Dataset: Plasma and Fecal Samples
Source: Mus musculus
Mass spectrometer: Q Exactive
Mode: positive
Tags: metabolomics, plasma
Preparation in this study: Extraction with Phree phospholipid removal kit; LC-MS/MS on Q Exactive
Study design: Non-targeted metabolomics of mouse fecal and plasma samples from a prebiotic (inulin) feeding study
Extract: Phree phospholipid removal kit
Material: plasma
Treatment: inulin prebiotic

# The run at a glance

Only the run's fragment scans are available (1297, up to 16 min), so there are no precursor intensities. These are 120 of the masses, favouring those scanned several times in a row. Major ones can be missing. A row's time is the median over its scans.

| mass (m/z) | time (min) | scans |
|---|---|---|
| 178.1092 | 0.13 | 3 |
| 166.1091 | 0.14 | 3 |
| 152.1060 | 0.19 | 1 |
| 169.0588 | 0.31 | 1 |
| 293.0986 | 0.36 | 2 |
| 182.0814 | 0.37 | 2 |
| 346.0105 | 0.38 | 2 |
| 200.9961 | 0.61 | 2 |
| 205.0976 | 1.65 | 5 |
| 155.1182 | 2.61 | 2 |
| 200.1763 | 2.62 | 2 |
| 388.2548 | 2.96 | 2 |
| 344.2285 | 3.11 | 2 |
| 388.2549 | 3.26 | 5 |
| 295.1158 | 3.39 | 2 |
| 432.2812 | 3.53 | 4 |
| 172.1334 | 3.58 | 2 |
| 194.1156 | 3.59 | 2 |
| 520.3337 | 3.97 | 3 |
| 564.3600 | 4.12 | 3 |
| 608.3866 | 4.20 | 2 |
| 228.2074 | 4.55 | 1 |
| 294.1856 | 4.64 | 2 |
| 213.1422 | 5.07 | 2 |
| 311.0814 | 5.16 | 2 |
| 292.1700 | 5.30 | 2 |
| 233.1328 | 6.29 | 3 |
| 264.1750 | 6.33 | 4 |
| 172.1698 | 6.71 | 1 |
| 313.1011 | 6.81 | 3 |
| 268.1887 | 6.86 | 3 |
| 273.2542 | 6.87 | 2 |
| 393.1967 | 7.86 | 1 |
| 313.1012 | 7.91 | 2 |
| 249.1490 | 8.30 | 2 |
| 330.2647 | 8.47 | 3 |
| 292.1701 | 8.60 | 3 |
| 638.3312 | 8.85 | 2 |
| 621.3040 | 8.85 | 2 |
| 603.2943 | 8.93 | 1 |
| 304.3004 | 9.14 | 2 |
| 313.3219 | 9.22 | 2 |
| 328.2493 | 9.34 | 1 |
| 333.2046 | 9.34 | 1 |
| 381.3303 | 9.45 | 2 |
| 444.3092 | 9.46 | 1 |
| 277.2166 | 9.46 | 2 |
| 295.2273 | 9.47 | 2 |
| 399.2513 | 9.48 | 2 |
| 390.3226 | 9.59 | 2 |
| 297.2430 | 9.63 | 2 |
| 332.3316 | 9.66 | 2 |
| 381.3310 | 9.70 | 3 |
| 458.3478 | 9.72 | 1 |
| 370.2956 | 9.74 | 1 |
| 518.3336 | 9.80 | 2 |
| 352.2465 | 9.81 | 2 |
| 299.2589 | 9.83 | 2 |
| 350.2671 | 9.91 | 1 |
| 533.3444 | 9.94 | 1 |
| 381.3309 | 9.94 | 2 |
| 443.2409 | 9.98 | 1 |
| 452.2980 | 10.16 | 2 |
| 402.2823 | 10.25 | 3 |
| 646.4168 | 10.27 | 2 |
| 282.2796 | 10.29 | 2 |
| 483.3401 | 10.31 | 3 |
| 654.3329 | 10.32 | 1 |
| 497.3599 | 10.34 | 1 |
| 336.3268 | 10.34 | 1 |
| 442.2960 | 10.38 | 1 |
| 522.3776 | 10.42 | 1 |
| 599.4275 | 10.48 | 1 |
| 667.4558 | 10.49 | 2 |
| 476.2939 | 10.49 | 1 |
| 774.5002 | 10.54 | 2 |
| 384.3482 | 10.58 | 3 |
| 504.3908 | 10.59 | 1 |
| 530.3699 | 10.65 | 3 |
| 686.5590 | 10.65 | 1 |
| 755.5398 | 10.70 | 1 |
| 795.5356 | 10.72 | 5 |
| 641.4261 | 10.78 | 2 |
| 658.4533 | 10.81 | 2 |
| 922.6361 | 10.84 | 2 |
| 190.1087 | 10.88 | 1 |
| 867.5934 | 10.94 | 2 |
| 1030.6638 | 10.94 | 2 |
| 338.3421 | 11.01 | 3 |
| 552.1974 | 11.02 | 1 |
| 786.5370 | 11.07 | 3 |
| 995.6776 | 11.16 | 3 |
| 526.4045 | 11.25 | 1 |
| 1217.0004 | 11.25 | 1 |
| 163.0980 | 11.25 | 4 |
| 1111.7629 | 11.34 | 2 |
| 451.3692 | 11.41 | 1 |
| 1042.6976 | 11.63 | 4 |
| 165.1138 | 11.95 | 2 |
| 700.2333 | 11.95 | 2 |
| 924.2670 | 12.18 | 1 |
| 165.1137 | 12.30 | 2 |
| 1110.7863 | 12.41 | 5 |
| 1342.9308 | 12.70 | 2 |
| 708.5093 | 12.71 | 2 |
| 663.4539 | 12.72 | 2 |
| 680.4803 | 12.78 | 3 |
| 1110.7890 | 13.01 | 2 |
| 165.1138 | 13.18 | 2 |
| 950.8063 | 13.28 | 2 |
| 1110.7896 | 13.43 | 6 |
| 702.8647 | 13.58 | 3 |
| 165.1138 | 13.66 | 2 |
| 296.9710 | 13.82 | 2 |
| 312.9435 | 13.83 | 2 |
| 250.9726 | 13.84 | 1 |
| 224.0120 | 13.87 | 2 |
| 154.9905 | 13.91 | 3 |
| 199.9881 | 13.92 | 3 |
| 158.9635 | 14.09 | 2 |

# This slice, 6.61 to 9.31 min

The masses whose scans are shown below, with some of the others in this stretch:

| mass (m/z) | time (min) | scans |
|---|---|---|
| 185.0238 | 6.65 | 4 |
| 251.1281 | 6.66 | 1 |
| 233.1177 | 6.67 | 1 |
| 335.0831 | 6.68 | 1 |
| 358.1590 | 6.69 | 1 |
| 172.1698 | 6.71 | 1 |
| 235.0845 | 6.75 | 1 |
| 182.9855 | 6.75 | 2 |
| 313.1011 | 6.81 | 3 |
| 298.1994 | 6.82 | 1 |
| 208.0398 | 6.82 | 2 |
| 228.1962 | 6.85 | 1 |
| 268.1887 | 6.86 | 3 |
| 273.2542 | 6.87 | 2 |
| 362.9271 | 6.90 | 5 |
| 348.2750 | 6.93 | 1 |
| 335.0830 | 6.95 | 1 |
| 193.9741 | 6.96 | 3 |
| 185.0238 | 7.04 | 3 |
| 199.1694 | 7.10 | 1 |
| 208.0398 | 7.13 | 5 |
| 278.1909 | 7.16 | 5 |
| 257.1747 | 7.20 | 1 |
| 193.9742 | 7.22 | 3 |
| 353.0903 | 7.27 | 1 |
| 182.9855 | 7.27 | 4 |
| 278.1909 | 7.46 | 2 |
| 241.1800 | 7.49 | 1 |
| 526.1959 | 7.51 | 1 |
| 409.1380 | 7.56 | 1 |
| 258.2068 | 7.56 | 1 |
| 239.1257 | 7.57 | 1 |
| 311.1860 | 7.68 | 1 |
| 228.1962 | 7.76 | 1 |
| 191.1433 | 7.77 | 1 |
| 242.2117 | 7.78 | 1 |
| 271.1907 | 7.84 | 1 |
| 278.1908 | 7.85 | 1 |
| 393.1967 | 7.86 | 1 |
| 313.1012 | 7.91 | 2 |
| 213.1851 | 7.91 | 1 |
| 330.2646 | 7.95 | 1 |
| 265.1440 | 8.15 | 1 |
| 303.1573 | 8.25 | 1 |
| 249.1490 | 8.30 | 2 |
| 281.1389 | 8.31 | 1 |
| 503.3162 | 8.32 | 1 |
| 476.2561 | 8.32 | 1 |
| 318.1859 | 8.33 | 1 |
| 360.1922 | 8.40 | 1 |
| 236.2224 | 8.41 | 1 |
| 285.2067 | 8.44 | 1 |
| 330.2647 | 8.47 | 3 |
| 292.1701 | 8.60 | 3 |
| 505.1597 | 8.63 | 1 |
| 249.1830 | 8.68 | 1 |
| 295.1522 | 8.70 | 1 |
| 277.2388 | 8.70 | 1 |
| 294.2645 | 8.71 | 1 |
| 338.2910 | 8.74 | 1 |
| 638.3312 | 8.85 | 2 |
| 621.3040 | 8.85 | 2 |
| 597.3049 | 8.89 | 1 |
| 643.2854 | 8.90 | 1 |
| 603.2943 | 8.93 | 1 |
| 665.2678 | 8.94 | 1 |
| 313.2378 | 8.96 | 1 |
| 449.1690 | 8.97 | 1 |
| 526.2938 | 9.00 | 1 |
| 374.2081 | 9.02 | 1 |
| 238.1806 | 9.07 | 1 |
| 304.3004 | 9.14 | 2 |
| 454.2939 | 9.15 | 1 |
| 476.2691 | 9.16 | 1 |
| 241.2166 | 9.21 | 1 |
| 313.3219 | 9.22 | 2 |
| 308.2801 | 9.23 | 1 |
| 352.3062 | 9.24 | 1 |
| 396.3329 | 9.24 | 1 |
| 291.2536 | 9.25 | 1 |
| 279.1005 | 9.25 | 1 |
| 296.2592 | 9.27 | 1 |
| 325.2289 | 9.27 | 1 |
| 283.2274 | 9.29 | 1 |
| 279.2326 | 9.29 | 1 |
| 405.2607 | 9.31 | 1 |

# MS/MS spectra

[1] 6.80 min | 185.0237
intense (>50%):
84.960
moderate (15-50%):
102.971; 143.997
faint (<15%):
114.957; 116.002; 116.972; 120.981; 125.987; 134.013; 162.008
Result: Reads as calcium adduct ion (CaC5H9N2O3+). Confidence 0.93.

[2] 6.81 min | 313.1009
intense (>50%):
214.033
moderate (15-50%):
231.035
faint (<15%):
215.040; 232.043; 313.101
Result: Ion formula probably C17H17N2O2S+. Confidence 0.69.
Fragment ions: 313.101: precursor | 232.043: C12H10NO2S+ | 231.035: C12H9NO2S+• | 214.033: C12H8NOS+

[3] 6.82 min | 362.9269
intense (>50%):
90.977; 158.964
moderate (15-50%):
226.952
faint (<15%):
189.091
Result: Reads as salt cluster ion. Confidence 0.80.

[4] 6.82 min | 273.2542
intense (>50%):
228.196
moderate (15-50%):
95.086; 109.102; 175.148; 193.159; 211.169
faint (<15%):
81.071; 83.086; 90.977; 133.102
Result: Mass differences fit C2H7N to 228.196. Fragments with one fitting formula: 109.102 C8H13+, 95.086 C7H11+, 83.086 C6H11+, 81.071 C6H9+. Tentative formulas, best first: C15H33N2O2+, score 0.45. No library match.

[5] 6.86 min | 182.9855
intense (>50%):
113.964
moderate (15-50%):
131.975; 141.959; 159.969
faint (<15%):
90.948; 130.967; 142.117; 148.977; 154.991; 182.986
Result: Reads as inorganic or metal-containing ion. Confidence 0.80.

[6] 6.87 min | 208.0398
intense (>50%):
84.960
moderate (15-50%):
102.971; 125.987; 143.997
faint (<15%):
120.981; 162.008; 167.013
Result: Reads as calcium adduct ion (CaC7H10N3O2+). Confidence 0.80.

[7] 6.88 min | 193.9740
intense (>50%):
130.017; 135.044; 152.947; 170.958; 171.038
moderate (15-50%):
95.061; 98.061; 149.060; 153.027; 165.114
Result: No formula scored well. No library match.

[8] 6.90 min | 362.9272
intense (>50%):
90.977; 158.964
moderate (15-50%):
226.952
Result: Reads as salt cluster ion. Confidence 0.80.

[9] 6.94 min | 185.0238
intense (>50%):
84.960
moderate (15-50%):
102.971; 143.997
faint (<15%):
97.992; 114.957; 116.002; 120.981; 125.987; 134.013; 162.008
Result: Reads as calcium adduct ion (CaC5H9N2O3+). Confidence 0.93.

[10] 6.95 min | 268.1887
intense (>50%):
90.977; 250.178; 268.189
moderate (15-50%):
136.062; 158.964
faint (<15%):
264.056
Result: Mass differences fit H2O to 250.178. Fragments with one fitting formula: 136.062 C5H6N5+. Commonly read as 136.062 (protonated adenine), though other structures fit. No formula scored well. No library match.

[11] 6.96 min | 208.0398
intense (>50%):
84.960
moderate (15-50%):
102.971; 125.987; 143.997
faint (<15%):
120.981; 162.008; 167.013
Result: Reads as calcium adduct ion (CaC7H10N3O2+). Confidence 0.80.

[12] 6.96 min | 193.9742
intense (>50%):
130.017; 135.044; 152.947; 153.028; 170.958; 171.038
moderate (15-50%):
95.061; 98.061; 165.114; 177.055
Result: No formula scored well. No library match.

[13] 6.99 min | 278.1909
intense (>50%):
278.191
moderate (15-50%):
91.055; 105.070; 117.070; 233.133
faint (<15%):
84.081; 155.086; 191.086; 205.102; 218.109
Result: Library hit: Amitriptyline; C20H23N; [M+H]+; c1cccc2c1C(=CCCN(C)C)c1ccccc1CC2. Class: Dibenzocycloheptenes.
Fragment ions: 278.191: precursor | 233.133: C18H17+ | 205.102: C16H13+ from *C=C1c2ccccc2CCc2ccccc21 | 191.086: C15H11+ | 155.086: C12H11+ | 117.070: C9H9+ | 105.070: C8H9+ | 91.055: C7H7+ benzyl/tropylium | 84.081: C5H10N+

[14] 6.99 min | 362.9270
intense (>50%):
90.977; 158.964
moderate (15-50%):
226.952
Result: Reads as salt cluster ion. Confidence 0.94.

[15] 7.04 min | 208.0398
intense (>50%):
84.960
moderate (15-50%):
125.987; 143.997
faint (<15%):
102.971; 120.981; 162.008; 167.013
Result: Reads as calcium adduct ion (CaC7H10N3O2+). Confidence 0.80.

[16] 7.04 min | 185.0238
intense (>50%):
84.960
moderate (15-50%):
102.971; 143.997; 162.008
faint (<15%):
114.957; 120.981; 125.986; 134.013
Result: Reads as calcium adduct ion (CaC5H9N2O3+). Confidence 0.93.

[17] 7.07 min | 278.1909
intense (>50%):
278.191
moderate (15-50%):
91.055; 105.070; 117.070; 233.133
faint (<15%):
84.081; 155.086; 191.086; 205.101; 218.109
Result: [M+H]+ of Amitriptyline (C20H23N); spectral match. CN(C)CCC=C1c2ccccc2CCc2ccccc21. (Dibenzocycloheptenes).
Fragment ions: 278.191: precursor | 233.133: C18H17+ | 218.109: C17H14+• | 205.101: C16H13+ from *C=C1c2ccccc2CCc2ccccc21 | 191.086: C15H11+ | 155.086: C12H11+ | 117.070: C9H9+ | 105.070: C8H9+ | 91.055: C7H7+ benzyl/tropylium | 84.081: C5H10N+

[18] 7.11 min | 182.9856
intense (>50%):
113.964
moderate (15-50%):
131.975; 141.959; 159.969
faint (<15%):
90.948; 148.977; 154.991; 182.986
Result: Reads as inorganic or metal-containing ion. Confidence 0.80.

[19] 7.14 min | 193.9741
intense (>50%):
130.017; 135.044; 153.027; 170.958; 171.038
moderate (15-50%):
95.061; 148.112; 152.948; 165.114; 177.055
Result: Reads as inorganic or metal-containing ion. This scan alone may not settle the call. Confidence 0.78.

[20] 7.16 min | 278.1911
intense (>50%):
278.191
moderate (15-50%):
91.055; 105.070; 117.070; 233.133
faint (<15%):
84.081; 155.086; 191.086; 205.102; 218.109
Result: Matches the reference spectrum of Amitriptyline. Formula C20H23N, ion [M+H]+, structure c1cccc2c1C(=CCCN(C)C)c1ccccc1CC2. Class: Benzenoids / Dibenzocycloheptenes.
Fragment ions: 278.191: precursor | 233.133: C18H17+ | 218.109: C17H14+• | 205.102: C16H13+ from *C=C1c2ccccc2CCc2ccccc21 | 191.086: C15H11+ | 155.086: C12H11+ | 117.070: C9H9+ | 105.070: C8H9+ | 91.055: C7H7+ benzyl/tropylium | 84.081: C5H10N+

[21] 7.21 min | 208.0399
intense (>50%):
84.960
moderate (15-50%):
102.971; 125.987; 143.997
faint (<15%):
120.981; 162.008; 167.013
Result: Reads as calcium adduct ion (CaC7H10N3O2+). Confidence 0.80.

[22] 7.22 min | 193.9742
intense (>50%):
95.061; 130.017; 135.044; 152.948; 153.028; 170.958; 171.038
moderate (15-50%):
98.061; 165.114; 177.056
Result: Reads as inorganic or metal-containing ion. This scan alone may not settle the call. Confidence 0.78.

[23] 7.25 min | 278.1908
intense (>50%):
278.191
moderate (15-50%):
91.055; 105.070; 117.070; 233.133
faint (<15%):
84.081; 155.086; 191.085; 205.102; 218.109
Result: The ion is C20H24N+. Confidence 1.00. Class: Dibenzocycloheptenes.
Fragment ions: 278.191: precursor | 233.133: C18H17+ | 218.109: C17H14+• | 205.102: C16H13+ | 191.085: C15H11+ | 155.086: C12H11+ | 117.070: C9H9+ | 105.070: C8H9+ | 91.055: C7H7+ | 84.081: C5H10N+

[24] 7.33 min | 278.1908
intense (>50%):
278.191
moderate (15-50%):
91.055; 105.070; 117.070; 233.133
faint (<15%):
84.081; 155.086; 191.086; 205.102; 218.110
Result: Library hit: Amitriptyline; C20H23N; [M+H]+; CN(C)CCC=C1c2ccccc2CCc2ccccc21. Belongs to Dibenzocycloheptenes.
Fragment ions: 278.191: precursor | 233.133: C18H17+ | 218.110: C17H14+• | 205.102: C16H13+ from *C=C1c2ccccc2CCc2ccccc21 | 191.086: C15H11+ | 155.086: C12H11+ | 117.070: C9H9+ | 105.070: C8H9+ | 91.055: C7H7+ benzyl/tropylium | 84.081: C5H10N+

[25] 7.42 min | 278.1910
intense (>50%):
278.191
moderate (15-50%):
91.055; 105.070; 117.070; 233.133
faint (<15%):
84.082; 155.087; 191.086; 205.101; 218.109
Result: Neutral formula C20H23N ([M+H]+); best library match Amitriptyline, SMILES CN(C)CCC=C1c2ccccc2CCc2ccccc21. Belongs to Benzenoids > Dibenzocycloheptenes.
Fragment ions: 278.191: precursor | 233.133: C18H17+ | 218.109: C17H14+• | 205.101: C16H13+ from *C=C1c2ccccc2CCc2ccccc21 | 191.086: C15H11+ | 155.087: C12H11+ | 117.070: C9H9+ | 105.070: C8H9+ | 91.055: C7H7+ benzyl/tropylium | 84.082: C5H10N+

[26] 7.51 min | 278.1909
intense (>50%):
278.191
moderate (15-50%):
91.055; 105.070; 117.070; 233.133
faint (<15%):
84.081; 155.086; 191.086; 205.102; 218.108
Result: The ion is C20H24N+. Confidence 1.00. Class: Dibenzocycloheptenes.
Fragment ions: 278.191: precursor | 233.133: C18H17+ | 205.102: C16H13+ | 191.086: C15H11+ | 155.086: C12H11+ | 117.070: C9H9+ | 105.070: C8H9+ | 91.055: C7H7+ | 84.081: C5H10N+

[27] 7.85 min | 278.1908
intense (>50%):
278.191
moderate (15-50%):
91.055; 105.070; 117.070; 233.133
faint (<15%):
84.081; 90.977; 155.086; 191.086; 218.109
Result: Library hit: Amitriptyline; C20H23N; [M+H]+; CN(C)CCC=C1c2ccccc2CCc2ccccc21. (Benzenoids > Dibenzocycloheptenes).
Fragment ions: 278.191: precursor | 233.133: C18H17+ | 218.109: C17H14+• | 191.086: C15H11+ | 155.086: C12H11+ | 117.070: C9H9+ | 105.070: C8H9+ | 91.055: C7H7+ benzyl/tropylium | 84.081: C5H10N+

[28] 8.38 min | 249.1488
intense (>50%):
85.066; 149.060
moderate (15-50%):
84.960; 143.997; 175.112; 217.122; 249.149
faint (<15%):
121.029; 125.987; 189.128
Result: The ion is C15H21O3+. Confidence 1.00.
Possible structures for C15H20O3 [M+H]+ (probability): 1-(4-ethoxyphenyl)-2-(1-methoxycyclobutyl)ethanone, CCOc1ccc(C(=O)CC2(OC)CCC2)cc1 (0.08) | 1-(4-ethoxyphenyl)-2-(oxan-2-yl)ethanone, CCOc1ccc(C(=O)CC2CCCCO2)cc1 (0.05) | other (0.87)
Fragment ions: 249.149: precursor | 217.122: C14H17O2+ | 189.128: C13H17O+ | 175.112: C12H15O+ | 149.060: C9H9O2+ | 121.029: C7H5O2+ | 85.066: C5H9O+

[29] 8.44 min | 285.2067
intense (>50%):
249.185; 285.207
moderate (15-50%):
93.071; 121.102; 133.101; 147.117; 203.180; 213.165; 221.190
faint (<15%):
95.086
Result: The ion is C16H29O4+. Confidence 1.00.
Fragment ions: 285.207: precursor | 249.185: C16H25O2+ | 213.165: C16H21+ | 203.180: C15H23+ | 147.117: C11H15+ | 133.101: C10H13+ | 121.102: C9H13+ | 95.086: C7H11+ | 93.071: C7H9+

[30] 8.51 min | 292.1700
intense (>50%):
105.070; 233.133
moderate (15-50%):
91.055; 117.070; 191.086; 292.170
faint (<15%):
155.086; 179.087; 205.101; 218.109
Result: The ion is C20H22NO+. Confidence 1.00. Class: Dibenzocycloheptenes.
Fragment ions: 292.170: precursor | 233.133: C18H17+ | 218.109: C17H14+• | 205.101: C16H13+ | 191.086: C15H11+ | 179.087: C14H11+ | 155.086: C12H11+ | 117.070: C9H9+ | 105.070: C8H9+ | 91.055: C7H7+

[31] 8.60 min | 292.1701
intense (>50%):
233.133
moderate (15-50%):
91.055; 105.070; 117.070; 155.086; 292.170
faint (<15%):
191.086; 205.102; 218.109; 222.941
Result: The ion is C20H22NO+. Confidence 1.00. Class: Dibenzocycloheptenes.
Fragment ions: 292.170: precursor | 233.133: C18H17+ | 205.102: C16H13+ | 191.086: C15H11+ | 155.086: C12H11+ | 117.070: C9H9+ | 105.070: C8H9+ | 91.055: C7H7+

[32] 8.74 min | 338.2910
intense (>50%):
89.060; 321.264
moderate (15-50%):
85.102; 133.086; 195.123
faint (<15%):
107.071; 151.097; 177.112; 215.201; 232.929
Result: Likely formula C17H36O5 ([M+NH4]+, ion C17H40NO5+). Confidence 1.00. Class: Organooxygen compounds.
Possible structures for C17H36O5 [M+NH4]+ (probability): 2-[2-[2-(2-nonoxyethoxy)ethoxy]ethoxy]ethanol, CCCCCCCCCOCCOCCOCCOCCO (0.34) | 2-[2-[2-[2-(7-methyloctoxy)ethoxy]ethoxy]ethoxy]ethanol, CC(C)CCCCCCOCCOCCOCCOCCO (0.06) | other (0.60)
Fragment ions: 321.264: C17H37O5+ | 195.123: C8H19O5+ | 151.097: C6H15O4+ | 107.071: C4H11O3+ | 85.102: C6H13+

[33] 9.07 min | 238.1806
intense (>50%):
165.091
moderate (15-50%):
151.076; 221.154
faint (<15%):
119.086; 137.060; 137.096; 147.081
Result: The ion is C14H24NO2+. Confidence 1.00.
Fragment ions: 221.154: C14H21O2+ | 165.091: C10H13O2+ | 151.076: C9H11O2+ | 137.096: C9H13O+ | 137.060: C8H9O2+ | 119.086: C9H11+

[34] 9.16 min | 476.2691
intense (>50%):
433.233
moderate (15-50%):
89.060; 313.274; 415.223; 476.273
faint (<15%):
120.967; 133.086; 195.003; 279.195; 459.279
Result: Fragments with one fitting formula: 133.086 C6H13O3+, 89.060 C4H9O2+. Commonly read as 89.060 (polyethylene glycol unit), though other structures fit. No formula scored well. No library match.

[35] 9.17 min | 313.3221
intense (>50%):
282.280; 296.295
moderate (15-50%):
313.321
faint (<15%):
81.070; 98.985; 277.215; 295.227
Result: Likely formula C19H40N2O ([M+H]+, ion C19H41N2O+). Confidence 0.97. Class: Fatty Acyls.
Possible structures for C19H40N2O [M+H]+ (probability): N-(3-aminopropyl)hexadecanamide, CCCCCCCCCCCCCCCC(=O)NCCCN (0.05) | CCCCCCCCCCCCCCCC(=O)N(C)CCN (in silico) (0.05) | other (0.90)
Fragment ions: 313.321: precursor | 296.295: C19H38NO+ | 282.280: C18H36NO+

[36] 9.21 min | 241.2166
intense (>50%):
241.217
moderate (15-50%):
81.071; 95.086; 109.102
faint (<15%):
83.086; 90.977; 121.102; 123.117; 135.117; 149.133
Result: The ion is C15H29O2+. Confidence 1.00.
Fragment ions: 241.217: precursor | 123.117: C9H15+ | 121.102: C9H13+ | 109.102: C8H13+ | 95.086: C7H11+ | 83.086: C6H11+ | 81.071: C6H9+

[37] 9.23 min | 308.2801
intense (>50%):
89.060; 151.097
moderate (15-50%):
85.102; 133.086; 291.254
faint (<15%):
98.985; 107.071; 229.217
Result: [M+NH4]+ of C16H34O4; a weak lead is 2-[2-(2-decoxyethoxy)ethoxy]ethanol, CCCCCCCCCCOCCOCCOCCO or something close to it. Confidence 0.56. Class: Organooxygen compounds.
Fragment ions: 291.254: C16H35O4+ | 151.097: C6H15O4+ | 107.071: C4H11O3+ | 85.102: C6H13+

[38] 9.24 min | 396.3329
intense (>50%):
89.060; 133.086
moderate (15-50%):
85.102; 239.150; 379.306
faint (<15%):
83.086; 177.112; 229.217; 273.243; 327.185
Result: [M+NH4]+ of C20H42O6; a weak lead is 2-[2-[2-[2-(2-decoxyethoxy)ethoxy]ethoxy]ethoxy]ethanol, CCCCCCCCCCOCCOCCOCCOCCOCCO or something close to it. Confidence 0.51. Class: Organooxygen compounds.
Fragment ions: 379.306: C20H43O6+ | 239.150: C10H23O6+ | 177.112: C8H17O4+ | 133.086: C6H13O3+ | 89.060: C4H9O2+ | 85.102: C6H13+

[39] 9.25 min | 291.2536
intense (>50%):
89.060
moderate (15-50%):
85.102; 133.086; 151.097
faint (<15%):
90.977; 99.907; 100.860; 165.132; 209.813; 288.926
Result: Comes out with scan 37, and together they fit one molecule, C16H34O4, as [M+NH4]+ there and [M+H]+ here. That would make the ion C16H35O4+.
Fragment ions: 151.097: C6H15O4+ | 85.102: C6H13+

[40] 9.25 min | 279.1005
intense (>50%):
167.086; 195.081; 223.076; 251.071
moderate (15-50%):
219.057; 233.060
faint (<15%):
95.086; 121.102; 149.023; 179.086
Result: Mass differences fit C2H4 to 251.071. Fragments with one fitting formula: 121.102 C9H13+, 95.086 C7H11+. Tentative formulas, best first: C10H19N2O5S+, score 0.09. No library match.

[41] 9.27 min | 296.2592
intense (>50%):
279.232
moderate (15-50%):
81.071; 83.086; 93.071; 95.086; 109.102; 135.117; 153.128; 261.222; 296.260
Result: The ion is C18H34NO2+. Confidence 1.00.
Fragment ions: 296.260: precursor | 279.232: C18H31O2+ | 261.222: C18H29O+ | 153.128: C10H17O+ | 135.117: C10H15+ | 109.102: C8H13+ | 95.086: C7H11+ | 93.071: C7H9+ | 83.086: C6H11+ | 81.071: C6H9+

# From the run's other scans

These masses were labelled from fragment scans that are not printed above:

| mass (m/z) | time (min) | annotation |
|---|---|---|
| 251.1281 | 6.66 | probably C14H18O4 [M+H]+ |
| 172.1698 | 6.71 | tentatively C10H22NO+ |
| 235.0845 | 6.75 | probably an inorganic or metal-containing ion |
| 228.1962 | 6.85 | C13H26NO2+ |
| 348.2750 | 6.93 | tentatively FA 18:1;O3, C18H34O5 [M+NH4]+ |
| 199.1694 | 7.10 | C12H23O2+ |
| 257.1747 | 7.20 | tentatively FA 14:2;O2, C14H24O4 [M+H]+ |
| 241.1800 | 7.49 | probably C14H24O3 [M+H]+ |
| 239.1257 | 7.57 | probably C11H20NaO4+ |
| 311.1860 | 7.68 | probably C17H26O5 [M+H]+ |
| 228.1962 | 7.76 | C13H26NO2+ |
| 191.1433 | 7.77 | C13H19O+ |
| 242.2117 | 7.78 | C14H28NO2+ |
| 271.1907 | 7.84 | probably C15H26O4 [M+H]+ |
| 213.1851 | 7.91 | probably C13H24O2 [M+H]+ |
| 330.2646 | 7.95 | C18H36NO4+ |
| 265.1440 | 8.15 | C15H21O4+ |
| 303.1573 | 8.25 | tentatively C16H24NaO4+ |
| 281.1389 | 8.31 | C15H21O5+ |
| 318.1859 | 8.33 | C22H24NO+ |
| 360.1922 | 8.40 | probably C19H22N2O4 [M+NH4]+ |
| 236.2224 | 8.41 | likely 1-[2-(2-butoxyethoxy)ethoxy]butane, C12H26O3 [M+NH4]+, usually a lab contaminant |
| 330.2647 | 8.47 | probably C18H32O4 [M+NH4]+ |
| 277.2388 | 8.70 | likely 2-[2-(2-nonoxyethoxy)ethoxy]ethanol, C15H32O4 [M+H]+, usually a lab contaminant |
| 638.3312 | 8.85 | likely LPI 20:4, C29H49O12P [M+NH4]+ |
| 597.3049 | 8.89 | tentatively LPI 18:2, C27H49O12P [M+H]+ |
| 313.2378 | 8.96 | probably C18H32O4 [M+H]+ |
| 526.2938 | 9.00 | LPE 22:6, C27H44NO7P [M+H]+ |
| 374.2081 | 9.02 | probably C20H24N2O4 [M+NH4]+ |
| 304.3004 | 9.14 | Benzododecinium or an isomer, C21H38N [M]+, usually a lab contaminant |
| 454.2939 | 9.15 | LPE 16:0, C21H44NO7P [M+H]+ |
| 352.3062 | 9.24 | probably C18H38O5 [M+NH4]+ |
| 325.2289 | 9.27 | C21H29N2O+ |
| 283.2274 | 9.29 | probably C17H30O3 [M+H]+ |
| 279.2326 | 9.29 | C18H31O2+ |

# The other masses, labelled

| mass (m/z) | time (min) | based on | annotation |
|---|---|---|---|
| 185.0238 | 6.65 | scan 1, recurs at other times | probably a calcium adduct ion (perhaps background, or a peak's tail) |
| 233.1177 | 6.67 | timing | probably [M+H-H2O]+ of the molecule that gives 251.1281 (C14H18O4) |
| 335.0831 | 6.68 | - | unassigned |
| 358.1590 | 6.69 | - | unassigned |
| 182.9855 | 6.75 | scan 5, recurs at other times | probably an inorganic or metal-containing ion (perhaps background, or a peak's tail) |
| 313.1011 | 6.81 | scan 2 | tentatively C17H17N2O2S+ |
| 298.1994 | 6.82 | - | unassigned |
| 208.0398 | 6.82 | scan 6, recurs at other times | probably a calcium adduct ion (perhaps background, or a peak's tail) |
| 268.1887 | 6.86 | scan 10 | unassigned |
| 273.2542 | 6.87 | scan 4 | unassigned |
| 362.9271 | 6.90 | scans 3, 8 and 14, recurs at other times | probably a salt cluster ion (perhaps background, or a peak's tail) |
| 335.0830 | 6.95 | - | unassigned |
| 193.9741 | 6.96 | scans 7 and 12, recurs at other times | unassigned (perhaps background, or a peak's tail) |
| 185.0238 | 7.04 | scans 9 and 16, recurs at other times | probably a calcium adduct ion (perhaps background, or a peak's tail) |
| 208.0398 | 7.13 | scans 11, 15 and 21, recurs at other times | probably a calcium adduct ion (perhaps background, or a peak's tail) |
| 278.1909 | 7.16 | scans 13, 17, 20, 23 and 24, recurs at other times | putatively Amitriptyline, C20H23N [M+H]+ (perhaps background, or a peak's tail) |
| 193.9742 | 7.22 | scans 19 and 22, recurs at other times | probably an inorganic or metal-containing ion (perhaps background, or a peak's tail) |
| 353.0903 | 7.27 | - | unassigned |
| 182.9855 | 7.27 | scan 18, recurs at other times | probably an inorganic or metal-containing ion (perhaps background, or a peak's tail) |
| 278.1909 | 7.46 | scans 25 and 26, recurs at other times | putatively Amitriptyline, C20H23N [M+H]+ (perhaps background, or a peak's tail) |
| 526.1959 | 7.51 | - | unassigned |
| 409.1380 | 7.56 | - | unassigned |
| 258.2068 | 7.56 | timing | probably [M+NH4]+ of the molecule that gives 241.1800 (C14H24O3) |
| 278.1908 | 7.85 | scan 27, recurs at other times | putatively Amitriptyline, C20H23N [M+H]+ (perhaps background, or a peak's tail) |
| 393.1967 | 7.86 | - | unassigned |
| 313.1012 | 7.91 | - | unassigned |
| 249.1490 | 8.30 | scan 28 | C15H21O3+ |
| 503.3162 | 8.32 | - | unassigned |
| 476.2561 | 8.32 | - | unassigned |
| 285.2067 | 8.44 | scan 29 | C16H29O4+ |
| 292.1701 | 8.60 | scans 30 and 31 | C20H22NO+ |
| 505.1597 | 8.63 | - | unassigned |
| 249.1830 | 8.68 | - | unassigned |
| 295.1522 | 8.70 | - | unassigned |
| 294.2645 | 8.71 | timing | probably [M+NH4]+ of the molecule that gives 277.2388 (likely 2-[2-(2-nonoxyethoxy)ethoxy]ethanol), usually a lab contaminant |
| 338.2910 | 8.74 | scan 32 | probably C17H36O5 [M+NH4]+ |
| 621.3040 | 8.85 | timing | probably [M+H]+ of the molecule that gives 638.3312 (likely LPI 20:4) |
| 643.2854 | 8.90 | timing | probably [M+Na]+ of the molecule that gives 638.3312 (likely LPI 20:4) |
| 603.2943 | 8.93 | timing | probably [M+H-H2O]+ of the molecule that gives 638.3312 (likely LPI 20:4) |
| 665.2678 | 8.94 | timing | probably [M+2Na-H]+ of the molecule that gives 638.3312 (likely LPI 20:4) |
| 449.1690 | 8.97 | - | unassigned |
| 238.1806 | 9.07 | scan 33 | C14H24NO2+ |
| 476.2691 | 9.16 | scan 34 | unassigned |
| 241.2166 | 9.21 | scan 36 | C15H29O2+ |
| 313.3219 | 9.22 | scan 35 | probably C19H40N2O [M+H]+ |
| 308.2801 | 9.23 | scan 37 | tentatively 2-[2-(2-decoxyethoxy)ethoxy]ethanol or an isomer, C16H34O4 [M+NH4]+, usually a lab contaminant |
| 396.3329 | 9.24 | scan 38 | tentatively 2-[2-[2-[2-(2-decoxyethoxy)ethoxy]ethoxy]ethoxy]ethanol or an isomer, C20H42O6 [M+NH4]+, usually a lab contaminant |
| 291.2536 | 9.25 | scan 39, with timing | probably [M+H]+ of the molecule that gives 308.2801 (tentatively 2-[2-(2-decoxyethoxy)ethoxy]ethanol or an isomer), usually a lab contaminant |
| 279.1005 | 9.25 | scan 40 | unassigned |
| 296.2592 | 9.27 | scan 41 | C18H34NO2+ |
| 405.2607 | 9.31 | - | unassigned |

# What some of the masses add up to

- At 6.66 min, 2 masses probably come from one molecule, C14H18O4: 251.1281 [M+H]+ and 233.1177 [M+H-H2O]+.
- At 7.49 min, 2 masses probably come from one molecule, C14H24O3: 241.1800 [M+H]+ and 258.2068 [M+NH4]+.
- At 8.70 min, 2 masses probably come from one molecule, likely 2-[2-(2-nonoxyethoxy)ethoxy]ethanol (C15H32O4), usually a lab contaminant: 277.2388 [M+H]+ and 294.2645 [M+NH4]+.
- At 8.85 min, 5 masses probably come from one molecule, likely LPI 20:4 (C29H49O12P): 638.3312 [M+NH4]+, 621.3040 [M+H]+, 643.2854 [M+Na]+, 603.2943 [M+H-H2O]+ and 665.2678 [M+2Na-H]+.
- At 9.23 min, 2 masses probably come from one molecule, tentatively 2-[2-(2-decoxyethoxy)ethoxy]ethanol or an isomer (C16H34O4), usually a lab contaminant: 308.2801 [M+NH4]+ and 291.2536 [M+H]+.